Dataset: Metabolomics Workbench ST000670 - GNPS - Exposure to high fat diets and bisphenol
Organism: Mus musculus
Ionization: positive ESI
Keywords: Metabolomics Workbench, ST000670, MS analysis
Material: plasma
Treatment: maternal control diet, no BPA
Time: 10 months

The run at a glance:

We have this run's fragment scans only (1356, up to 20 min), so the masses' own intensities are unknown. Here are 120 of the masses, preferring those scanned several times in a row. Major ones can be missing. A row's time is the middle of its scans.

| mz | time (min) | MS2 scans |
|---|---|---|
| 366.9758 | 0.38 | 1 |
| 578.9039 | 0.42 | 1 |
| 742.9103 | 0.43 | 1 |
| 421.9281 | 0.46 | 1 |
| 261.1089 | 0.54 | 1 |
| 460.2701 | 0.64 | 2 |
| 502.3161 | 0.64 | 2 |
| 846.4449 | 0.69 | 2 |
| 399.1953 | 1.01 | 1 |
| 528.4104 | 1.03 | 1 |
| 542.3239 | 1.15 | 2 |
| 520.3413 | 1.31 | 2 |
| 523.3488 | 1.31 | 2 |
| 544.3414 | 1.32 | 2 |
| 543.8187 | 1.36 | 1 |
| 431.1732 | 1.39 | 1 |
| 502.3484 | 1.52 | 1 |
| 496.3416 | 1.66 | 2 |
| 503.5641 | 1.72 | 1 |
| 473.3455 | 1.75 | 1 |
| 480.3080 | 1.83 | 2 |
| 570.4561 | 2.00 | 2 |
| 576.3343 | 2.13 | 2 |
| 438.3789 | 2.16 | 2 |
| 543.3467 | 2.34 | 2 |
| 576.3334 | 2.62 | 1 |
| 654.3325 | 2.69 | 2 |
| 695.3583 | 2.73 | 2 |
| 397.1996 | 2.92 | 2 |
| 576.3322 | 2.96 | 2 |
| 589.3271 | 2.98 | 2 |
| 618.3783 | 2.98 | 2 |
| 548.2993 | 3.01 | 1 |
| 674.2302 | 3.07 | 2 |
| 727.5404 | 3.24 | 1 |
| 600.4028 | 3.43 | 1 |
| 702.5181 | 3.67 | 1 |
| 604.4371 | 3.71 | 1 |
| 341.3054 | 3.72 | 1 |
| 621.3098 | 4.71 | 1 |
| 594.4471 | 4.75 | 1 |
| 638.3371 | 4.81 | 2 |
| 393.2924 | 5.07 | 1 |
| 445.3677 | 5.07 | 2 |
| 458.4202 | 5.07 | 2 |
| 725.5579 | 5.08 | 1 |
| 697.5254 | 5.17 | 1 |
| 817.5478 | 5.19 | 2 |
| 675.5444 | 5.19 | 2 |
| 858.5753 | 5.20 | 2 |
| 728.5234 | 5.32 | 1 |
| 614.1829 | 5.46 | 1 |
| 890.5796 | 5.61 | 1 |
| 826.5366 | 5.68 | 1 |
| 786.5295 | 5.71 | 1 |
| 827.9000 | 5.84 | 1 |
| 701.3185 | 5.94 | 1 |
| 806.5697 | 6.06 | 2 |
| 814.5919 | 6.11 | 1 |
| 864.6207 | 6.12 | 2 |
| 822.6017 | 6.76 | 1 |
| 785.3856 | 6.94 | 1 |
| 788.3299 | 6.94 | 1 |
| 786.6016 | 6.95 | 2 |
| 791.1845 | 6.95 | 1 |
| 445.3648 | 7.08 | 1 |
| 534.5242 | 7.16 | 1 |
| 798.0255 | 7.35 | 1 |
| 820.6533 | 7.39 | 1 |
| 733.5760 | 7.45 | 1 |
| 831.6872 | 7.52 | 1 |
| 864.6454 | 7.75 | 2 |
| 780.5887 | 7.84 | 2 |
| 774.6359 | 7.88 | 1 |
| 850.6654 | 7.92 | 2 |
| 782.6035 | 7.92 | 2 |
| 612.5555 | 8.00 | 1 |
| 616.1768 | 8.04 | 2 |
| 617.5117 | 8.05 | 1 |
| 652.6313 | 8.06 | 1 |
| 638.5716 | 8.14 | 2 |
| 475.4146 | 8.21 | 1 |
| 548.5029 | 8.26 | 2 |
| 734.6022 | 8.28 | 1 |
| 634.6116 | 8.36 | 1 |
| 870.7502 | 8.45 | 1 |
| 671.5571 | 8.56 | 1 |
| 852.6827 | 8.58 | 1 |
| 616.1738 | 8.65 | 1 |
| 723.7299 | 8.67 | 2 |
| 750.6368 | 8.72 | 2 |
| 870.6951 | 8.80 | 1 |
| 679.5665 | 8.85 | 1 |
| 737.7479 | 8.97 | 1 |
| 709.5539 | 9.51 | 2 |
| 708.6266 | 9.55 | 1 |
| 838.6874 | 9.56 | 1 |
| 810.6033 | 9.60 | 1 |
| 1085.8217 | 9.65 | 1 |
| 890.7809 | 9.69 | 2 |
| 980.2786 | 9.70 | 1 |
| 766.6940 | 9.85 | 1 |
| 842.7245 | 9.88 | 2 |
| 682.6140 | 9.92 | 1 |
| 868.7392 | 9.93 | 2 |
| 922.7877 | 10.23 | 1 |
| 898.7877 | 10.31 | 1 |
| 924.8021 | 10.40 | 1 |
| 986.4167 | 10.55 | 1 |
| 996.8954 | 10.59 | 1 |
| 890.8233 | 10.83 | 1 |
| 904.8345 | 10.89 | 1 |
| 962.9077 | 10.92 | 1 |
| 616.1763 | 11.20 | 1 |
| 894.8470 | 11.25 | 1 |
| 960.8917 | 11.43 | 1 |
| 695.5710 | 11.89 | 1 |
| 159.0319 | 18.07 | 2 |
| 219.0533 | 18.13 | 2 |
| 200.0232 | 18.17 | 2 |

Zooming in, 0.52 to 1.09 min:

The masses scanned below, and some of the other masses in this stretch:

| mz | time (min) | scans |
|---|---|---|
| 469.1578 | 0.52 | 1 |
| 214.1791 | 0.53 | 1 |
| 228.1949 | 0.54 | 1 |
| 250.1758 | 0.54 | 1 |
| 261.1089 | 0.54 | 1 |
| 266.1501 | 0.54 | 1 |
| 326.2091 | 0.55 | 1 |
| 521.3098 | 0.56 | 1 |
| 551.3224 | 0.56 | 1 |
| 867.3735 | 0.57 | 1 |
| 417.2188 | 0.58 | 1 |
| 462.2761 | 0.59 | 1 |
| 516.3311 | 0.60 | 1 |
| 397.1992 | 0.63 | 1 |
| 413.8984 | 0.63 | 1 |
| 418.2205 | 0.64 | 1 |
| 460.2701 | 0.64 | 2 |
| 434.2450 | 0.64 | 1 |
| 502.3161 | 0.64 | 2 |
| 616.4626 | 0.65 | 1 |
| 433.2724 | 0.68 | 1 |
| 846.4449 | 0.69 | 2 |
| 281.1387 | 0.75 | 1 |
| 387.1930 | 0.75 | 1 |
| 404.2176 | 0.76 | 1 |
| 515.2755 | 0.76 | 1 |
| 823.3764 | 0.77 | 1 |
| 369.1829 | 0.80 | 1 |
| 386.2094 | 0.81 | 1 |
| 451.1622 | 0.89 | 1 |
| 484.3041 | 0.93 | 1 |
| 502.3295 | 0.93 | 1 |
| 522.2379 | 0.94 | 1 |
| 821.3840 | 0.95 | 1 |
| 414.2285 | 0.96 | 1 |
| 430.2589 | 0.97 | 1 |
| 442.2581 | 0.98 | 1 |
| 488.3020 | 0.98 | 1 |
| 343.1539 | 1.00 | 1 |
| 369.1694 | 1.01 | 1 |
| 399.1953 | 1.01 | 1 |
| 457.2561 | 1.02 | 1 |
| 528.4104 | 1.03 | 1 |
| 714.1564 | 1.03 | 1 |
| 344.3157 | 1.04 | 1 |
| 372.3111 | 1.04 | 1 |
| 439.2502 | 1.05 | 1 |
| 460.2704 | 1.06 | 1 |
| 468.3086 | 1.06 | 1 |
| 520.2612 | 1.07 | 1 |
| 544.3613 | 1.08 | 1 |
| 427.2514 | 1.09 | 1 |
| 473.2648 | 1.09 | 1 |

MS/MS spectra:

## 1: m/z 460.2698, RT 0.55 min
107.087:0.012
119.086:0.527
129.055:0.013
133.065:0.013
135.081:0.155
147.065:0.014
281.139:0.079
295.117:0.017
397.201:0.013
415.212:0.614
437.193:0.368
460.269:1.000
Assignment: Ion formula probably C26H38NO6+. Confidence 0.59.
Assigned peaks:
  m/z 119.086 C9H11+
  m/z 135.081 C9H11O+
  m/z 281.139 C15H21O5+ (loss of C11H17NO)
  m/z 415.212 C24H31O6+ (loss of C2H7N)
  m/z 460.269 C26H38NO6+ precursor

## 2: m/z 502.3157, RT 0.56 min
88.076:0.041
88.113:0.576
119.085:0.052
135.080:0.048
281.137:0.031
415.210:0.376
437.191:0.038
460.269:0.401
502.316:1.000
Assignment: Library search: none. Tentative formulas, best first: C29H44NO6+ 0.57. If C29H44NO6+: assigned product ions: 460.269 C26H38NO6+, 415.210 C24H31O6+, 281.137 C15H21O5+, 135.080 C9H11O+, 119.085 C9H11+. Neutral losses: C3H6 to 460.269.

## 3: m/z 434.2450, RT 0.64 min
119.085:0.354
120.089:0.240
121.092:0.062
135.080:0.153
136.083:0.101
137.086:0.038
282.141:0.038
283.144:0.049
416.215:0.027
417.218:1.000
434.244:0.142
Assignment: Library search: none. No confident formula. Neutral losses: NH3 to 417.218. By mass alone: 119.085 C9H11+.

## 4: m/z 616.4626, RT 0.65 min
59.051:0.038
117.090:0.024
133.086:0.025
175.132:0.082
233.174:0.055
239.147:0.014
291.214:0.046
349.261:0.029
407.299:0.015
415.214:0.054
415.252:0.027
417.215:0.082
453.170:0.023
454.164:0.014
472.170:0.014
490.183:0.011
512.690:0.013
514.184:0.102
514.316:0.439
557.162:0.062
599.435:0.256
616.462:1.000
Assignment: Composition C30H66NO11+; not identified further. This scan alone may not settle the call.

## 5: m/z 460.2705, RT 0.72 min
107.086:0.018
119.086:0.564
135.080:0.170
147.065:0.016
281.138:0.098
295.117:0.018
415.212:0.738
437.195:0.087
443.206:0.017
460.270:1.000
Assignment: Ion formula probably C26H38NO6+. Confidence 0.59.
Assigned peaks:
  m/z 119.086 C9H11+
  m/z 135.080 C9H11O+
  m/z 281.138 C15H21O5+ (loss of C11H17NO)
  m/z 415.212 C24H31O6+ (loss of C2H7N)
  m/z 460.270 C26H38NO6+ precursor

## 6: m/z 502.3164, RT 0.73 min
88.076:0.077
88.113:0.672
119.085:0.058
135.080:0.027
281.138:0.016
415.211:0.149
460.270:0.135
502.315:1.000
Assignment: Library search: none. Tentative formulas, best first: C29H44NO6+ 0.57. If C29H44NO6+: assigned ions: 460.270 C26H38NO6+, 415.211 C24H31O6+, 135.080 C9H11O+, 119.085 C9H11+, 88.113 C5H14N+, 88.076 C4H10NO+. Neutral losses: C3H6 to 460.270.

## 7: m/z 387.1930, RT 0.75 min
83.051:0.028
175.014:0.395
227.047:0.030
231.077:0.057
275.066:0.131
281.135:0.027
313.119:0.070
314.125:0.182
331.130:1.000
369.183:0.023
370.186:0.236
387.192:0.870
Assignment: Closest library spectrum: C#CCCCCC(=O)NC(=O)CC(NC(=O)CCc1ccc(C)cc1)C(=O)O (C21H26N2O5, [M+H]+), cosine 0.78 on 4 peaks; too weak to name it. Tentative formulas, best first: C21H27N2O5+ 0.42. Neutral losses: C4H8 to 331.130.

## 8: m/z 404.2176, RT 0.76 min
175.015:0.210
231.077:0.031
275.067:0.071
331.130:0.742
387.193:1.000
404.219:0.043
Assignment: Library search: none. Tentative formulas, best first: C21H30N3O5+ 0.83; C17H36NNaO6P+ 0.13. If C21H30N3O5+: assigned ions: 387.193 C21H27N2O5+, 331.130 C17H19N2O5+, 275.067 C13H11N2O5+. Neutral losses: NH3 to 387.193.

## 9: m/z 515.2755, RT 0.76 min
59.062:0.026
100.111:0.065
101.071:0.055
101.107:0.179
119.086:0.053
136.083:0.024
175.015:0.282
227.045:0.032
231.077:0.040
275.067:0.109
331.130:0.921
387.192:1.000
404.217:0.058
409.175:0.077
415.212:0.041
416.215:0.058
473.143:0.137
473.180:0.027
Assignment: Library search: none. No confident formula. By mass alone: 119.086 C9H11+, 101.107 C5H13N2+, 101.071 C4H9N2O+.

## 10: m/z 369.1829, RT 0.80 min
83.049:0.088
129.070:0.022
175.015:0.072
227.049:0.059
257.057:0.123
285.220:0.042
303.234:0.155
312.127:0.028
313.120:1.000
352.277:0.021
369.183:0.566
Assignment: Ion formula probably C21H25N2O4+. Confidence 0.73.
Assigned peaks:
  m/z 83.049 C5H7O+
  m/z 257.057 C13H9N2O4+ (loss of C8H16)
  m/z 313.120 C17H17N2O4+ (loss of C4H8)
  m/z 369.183 C21H25N2O4+ precursor

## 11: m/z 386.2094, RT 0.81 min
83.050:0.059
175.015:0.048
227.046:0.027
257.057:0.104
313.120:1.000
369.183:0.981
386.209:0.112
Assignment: Ion formula probably C19H33NO5P+. Confidence 0.57.
Assigned peaks:
  m/z 83.050 C5H7O+
  m/z 175.015 C6H8O4P+
  m/z 257.057 C11H14O5P+ (loss of C8H19N)
  m/z 313.120 C15H22O5P+ (loss of C4H11N)
  m/z 369.183 C19H30O5P+ (loss of NH3)
  m/z 386.209 C19H33NO5P+ precursor

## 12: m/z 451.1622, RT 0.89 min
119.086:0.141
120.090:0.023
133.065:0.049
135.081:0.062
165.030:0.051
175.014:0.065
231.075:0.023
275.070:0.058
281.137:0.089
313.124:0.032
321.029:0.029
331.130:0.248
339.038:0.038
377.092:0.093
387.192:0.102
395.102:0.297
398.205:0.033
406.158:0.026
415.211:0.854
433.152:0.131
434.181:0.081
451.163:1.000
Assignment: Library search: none. No confident formula. Neutral losses: H2O to 433.152, C4H8 to 395.102. By mass alone: 119.086 C9H11+.

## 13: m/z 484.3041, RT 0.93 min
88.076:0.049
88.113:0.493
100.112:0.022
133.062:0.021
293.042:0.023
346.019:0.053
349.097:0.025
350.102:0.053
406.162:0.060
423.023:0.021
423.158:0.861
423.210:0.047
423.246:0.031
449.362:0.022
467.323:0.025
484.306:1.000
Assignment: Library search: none. No confident formula. By mass alone: 88.113 C5H14N+, 88.076 C4H10NO+.

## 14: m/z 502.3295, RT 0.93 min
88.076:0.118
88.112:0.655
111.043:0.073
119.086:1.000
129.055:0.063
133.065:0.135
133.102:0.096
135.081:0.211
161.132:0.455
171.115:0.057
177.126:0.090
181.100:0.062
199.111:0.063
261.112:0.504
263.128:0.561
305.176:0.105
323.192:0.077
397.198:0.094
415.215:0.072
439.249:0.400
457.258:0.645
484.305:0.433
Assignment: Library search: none. No confident formula. By mass alone: 133.102 C10H13+, 119.086 C9H11+, 88.112 C5H14N+, 88.076 C4H10NO+.

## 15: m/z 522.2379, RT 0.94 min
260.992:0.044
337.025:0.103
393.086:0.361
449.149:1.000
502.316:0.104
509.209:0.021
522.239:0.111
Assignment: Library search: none. Tentative formulas, best first: C23H40NO10S+ 0.13.

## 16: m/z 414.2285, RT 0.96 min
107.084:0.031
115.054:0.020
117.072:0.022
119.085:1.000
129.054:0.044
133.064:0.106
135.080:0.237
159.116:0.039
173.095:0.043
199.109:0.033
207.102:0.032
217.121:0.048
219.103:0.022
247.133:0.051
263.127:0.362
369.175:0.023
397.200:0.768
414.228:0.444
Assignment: Composition C24H32NO5+; not identified further. Confidence 0.99.
Assigned peaks:
  m/z 119.085 C9H11+
  m/z 129.054 C6H9O3+
  m/z 133.064 C9H9O+
  m/z 135.080 C9H11O+
  m/z 173.095 C12H13O+
  m/z 217.121 C14H17O2+ (loss of C10H15NO3)
  m/z 247.133 C15H19O3+ (loss of C9H13NO2)
  m/z 263.127 C15H19O4+ (loss of C9H13NO)
  m/z 397.200 C24H29O5+ (loss of NH3)
  m/z 414.228 C24H32NO5+ precursor

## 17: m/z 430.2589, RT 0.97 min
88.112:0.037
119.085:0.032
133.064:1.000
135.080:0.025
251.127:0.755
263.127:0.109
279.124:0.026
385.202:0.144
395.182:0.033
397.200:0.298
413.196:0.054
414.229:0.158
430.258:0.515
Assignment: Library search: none. Tentative formulas, best first: C25H36NO5+ 0.68. If C25H36NO5+: fragments: 414.229 C24H32NO5+, 385.202 C23H29O5+, 263.127 C15H19O4+, 251.127 C14H19O4+, 133.064 C9H9O+. Neutral losses: C2H7N to 385.202.

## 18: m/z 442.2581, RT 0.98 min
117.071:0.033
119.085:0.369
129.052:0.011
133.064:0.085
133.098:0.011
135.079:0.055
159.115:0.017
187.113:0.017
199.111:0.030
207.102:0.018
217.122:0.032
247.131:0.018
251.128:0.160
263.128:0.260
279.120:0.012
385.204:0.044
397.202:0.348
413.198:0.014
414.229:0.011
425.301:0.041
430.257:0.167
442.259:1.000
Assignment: Ion formula probably C26H36NO5+. Confidence 0.56.
Assigned peaks:
  m/z 119.085 C9H11+
  m/z 133.064 C9H9O+
  m/z 135.079 C9H11O+
  m/z 187.113 C13H15O+
  m/z 199.111 C14H15O+
  m/z 207.102 C12H15O3+
  m/z 217.122 C14H17O2+
  m/z 251.128 C14H19O4+ (loss of C12H17NO)
  m/z 263.128 C15H19O4+ (loss of C11H17NO)
  m/z 397.202 C24H29O5+ (loss of C2H7N)
  m/z 442.259 C26H36NO5+ precursor

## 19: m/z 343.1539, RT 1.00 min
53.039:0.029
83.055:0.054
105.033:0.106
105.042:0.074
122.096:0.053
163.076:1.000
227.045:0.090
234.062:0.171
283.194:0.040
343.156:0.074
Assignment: Ion formula probably C20H23O5+. Confidence 0.72. Likely class: Benzene and substituted derivatives. This scan alone may not settle the call.
Assigned peaks:
  m/z 105.033 C7H5O+
  m/z 163.076 C10H11O2+ (loss of C10H12O3)
  m/z 343.156 C20H23O5+ precursor
Candidates for C20H22O5 [M+H]+, with the chance of each:
  Di(propylene glycol) dibenzoate, CC(COCC(C)OC(=O)c1ccccc1)OC(=O)c1ccccc1 0.17
  3-(3-benzoyloxypropoxy)propyl benzoate, O=C(OCCCOCCCOC(=O)c1ccccc1)c1ccccc1 0.05
  2-(2-benzoyloxypropoxy)propyl benzoate, CC(COC(=O)c1ccccc1)OCC(C)OC(=O)c1ccccc1 0.05
  2-(1-benzoyloxypropan-2-yloxy)propyl benzoate, CC(COC(=O)c1ccccc1)OC(C)COC(=O)c1ccccc1 0.03
  other 0.70

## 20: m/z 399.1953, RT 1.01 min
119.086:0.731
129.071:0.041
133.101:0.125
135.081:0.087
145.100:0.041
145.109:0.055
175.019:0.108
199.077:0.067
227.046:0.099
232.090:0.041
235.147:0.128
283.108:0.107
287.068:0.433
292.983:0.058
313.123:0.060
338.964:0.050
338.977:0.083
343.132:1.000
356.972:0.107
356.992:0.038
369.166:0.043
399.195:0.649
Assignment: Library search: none. No confident formula. Neutral losses: C4H8 to 343.132. By mass alone: 133.101 C10H13+, 119.086 C9H11+.

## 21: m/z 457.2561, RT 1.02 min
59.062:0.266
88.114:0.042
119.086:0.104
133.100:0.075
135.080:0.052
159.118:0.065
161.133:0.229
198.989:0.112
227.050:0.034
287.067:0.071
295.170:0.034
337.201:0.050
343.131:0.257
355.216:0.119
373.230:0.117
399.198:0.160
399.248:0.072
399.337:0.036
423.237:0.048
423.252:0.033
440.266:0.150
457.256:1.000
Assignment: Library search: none. No confident formula. By mass alone: 161.133 C12H17+, 159.118 C12H15+, 119.086 C9H11+.

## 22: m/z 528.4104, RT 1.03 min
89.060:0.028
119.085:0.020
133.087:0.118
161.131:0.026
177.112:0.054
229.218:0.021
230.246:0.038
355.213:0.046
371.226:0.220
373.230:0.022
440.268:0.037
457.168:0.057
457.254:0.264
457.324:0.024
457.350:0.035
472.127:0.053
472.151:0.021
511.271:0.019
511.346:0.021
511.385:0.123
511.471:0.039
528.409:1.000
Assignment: Ion formula probably C26H58NO9+. Confidence 0.76. Likely class: Organooxygen compounds.
Assigned peaks:
  m/z 89.060 C4H9O2+
  m/z 119.085 C9H11+
  m/z 133.087 C6H13O3+
  m/z 177.112 C8H17O4+
  m/z 229.218 C14H29O2+
  m/z 371.226 C16H35O9+ (loss of C10H23N)
  m/z 457.350 C26H49O6+
  m/z 511.385 C26H55O9+ (loss of NH3)
  m/z 528.409 C26H58NO9+ precursor

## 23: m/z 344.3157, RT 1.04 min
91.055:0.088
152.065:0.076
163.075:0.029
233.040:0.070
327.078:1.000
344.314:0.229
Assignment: Ion formula probably C20H42NO3+. This scan alone may not settle the call. Much of the strong signal is not assigned to this ion.

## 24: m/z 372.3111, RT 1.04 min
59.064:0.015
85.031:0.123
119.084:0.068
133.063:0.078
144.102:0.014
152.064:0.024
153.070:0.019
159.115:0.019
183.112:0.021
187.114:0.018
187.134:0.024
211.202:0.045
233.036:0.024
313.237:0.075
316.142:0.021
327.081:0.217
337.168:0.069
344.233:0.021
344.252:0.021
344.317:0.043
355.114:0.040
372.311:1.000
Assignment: Ion formula probably C21H42NO4+.

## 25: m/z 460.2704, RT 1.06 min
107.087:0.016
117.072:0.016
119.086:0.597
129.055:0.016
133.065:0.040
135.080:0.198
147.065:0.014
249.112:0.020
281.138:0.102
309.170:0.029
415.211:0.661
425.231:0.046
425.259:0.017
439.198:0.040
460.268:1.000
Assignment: Ion formula probably C26H38NO6+. Confidence 0.59.
Assigned peaks:
  m/z 119.086 C9H11+
  m/z 133.065 C9H9O+
  m/z 135.080 C9H11O+
  m/z 281.138 C15H21O5+ (loss of C11H17NO)
  m/z 309.170 C17H25O5+ (loss of C9H13NO)
  m/z 415.211 C24H31O6+ (loss of C2H7N)
  m/z 425.231 C26H33O5+ (loss of H2O + NH3)
  m/z 460.268 C26H38NO6+ precursor

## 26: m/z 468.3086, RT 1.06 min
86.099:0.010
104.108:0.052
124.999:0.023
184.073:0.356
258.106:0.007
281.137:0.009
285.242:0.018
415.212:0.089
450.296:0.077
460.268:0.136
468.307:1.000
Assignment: Lipid: LPC 14:0 (C22H46NO7P, [M+H]+). Branching and the place of the chain on the backbone are not determined.
Assigned peaks:
  m/z 104.108 C5H14NO+
  m/z 124.999 C2H6O4P+
  m/z 184.073 C5H15NO4P+
  m/z 285.242 C17H33O3+ (loss of C5H14NO4P)
  m/z 450.296 C22H45NO6P+ (loss of H2O)
  m/z 468.307 C22H47NO7P+ precursor

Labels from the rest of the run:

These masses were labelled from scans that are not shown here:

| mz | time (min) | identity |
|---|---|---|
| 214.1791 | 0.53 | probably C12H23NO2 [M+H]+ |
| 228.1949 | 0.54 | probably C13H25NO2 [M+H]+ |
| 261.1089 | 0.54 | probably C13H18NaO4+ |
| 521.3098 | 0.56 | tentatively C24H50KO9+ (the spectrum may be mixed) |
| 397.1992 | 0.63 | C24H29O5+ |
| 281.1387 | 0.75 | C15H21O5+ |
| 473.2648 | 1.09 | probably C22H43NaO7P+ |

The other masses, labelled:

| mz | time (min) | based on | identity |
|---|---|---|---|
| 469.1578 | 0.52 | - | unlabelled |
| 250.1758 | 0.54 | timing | probably [M+Na]+ of the molecule that gives 228.1949 (C13H25NO2) |
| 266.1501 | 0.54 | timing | probably [M+K]+ of the molecule that gives 228.1949 (C13H25NO2) |
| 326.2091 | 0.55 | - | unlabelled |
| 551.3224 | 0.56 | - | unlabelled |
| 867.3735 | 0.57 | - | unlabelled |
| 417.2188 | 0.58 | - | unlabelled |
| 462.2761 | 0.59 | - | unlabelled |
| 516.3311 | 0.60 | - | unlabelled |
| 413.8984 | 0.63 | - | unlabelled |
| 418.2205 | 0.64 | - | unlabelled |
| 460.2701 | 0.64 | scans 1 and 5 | tentatively C26H38NO6+ |
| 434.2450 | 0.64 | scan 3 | unlabelled |
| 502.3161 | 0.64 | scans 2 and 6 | unlabelled |
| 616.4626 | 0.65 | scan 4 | probably C30H66NO11+ |
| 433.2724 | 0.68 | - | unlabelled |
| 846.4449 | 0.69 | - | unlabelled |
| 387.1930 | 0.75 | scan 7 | unlabelled |
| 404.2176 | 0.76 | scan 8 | unlabelled |
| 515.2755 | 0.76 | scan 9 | unlabelled |
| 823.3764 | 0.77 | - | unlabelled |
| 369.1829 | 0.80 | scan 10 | tentatively C21H25N2O4+ |
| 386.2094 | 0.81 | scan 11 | tentatively C19H33NO5P+ |
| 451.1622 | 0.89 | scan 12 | unlabelled |
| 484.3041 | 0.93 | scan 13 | unlabelled |
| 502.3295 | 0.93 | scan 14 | unlabelled |
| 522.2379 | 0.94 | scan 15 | unlabelled |
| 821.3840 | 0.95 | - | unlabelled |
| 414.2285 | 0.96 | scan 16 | C24H32NO5+ |
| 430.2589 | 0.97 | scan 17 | unlabelled |
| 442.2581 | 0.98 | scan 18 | tentatively C26H36NO5+ |
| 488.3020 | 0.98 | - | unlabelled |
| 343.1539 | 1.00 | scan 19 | tentatively C20H23O5+ |
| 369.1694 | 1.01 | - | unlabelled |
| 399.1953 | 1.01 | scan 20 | unlabelled |
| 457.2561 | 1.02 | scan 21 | unlabelled |
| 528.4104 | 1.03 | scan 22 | tentatively C26H58NO9+ |
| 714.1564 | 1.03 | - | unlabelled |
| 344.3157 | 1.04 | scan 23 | tentatively C20H42NO3+ (the spectrum may be mixed) |
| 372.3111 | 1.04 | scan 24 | tentatively C21H42NO4+ |
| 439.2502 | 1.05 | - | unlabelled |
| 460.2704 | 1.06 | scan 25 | tentatively C26H38NO6+ |
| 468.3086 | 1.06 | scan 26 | LPC 14:0, C22H46NO7P [M+H]+ |
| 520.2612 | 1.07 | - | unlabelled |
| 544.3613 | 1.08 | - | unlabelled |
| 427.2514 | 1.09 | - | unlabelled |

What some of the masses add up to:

- At 0.54 min, 3 masses probably come from one molecule, C13H25NO2: 228.1949 [M+H]+, 250.1758 [M+Na]+ and 266.1501 [M+K]+.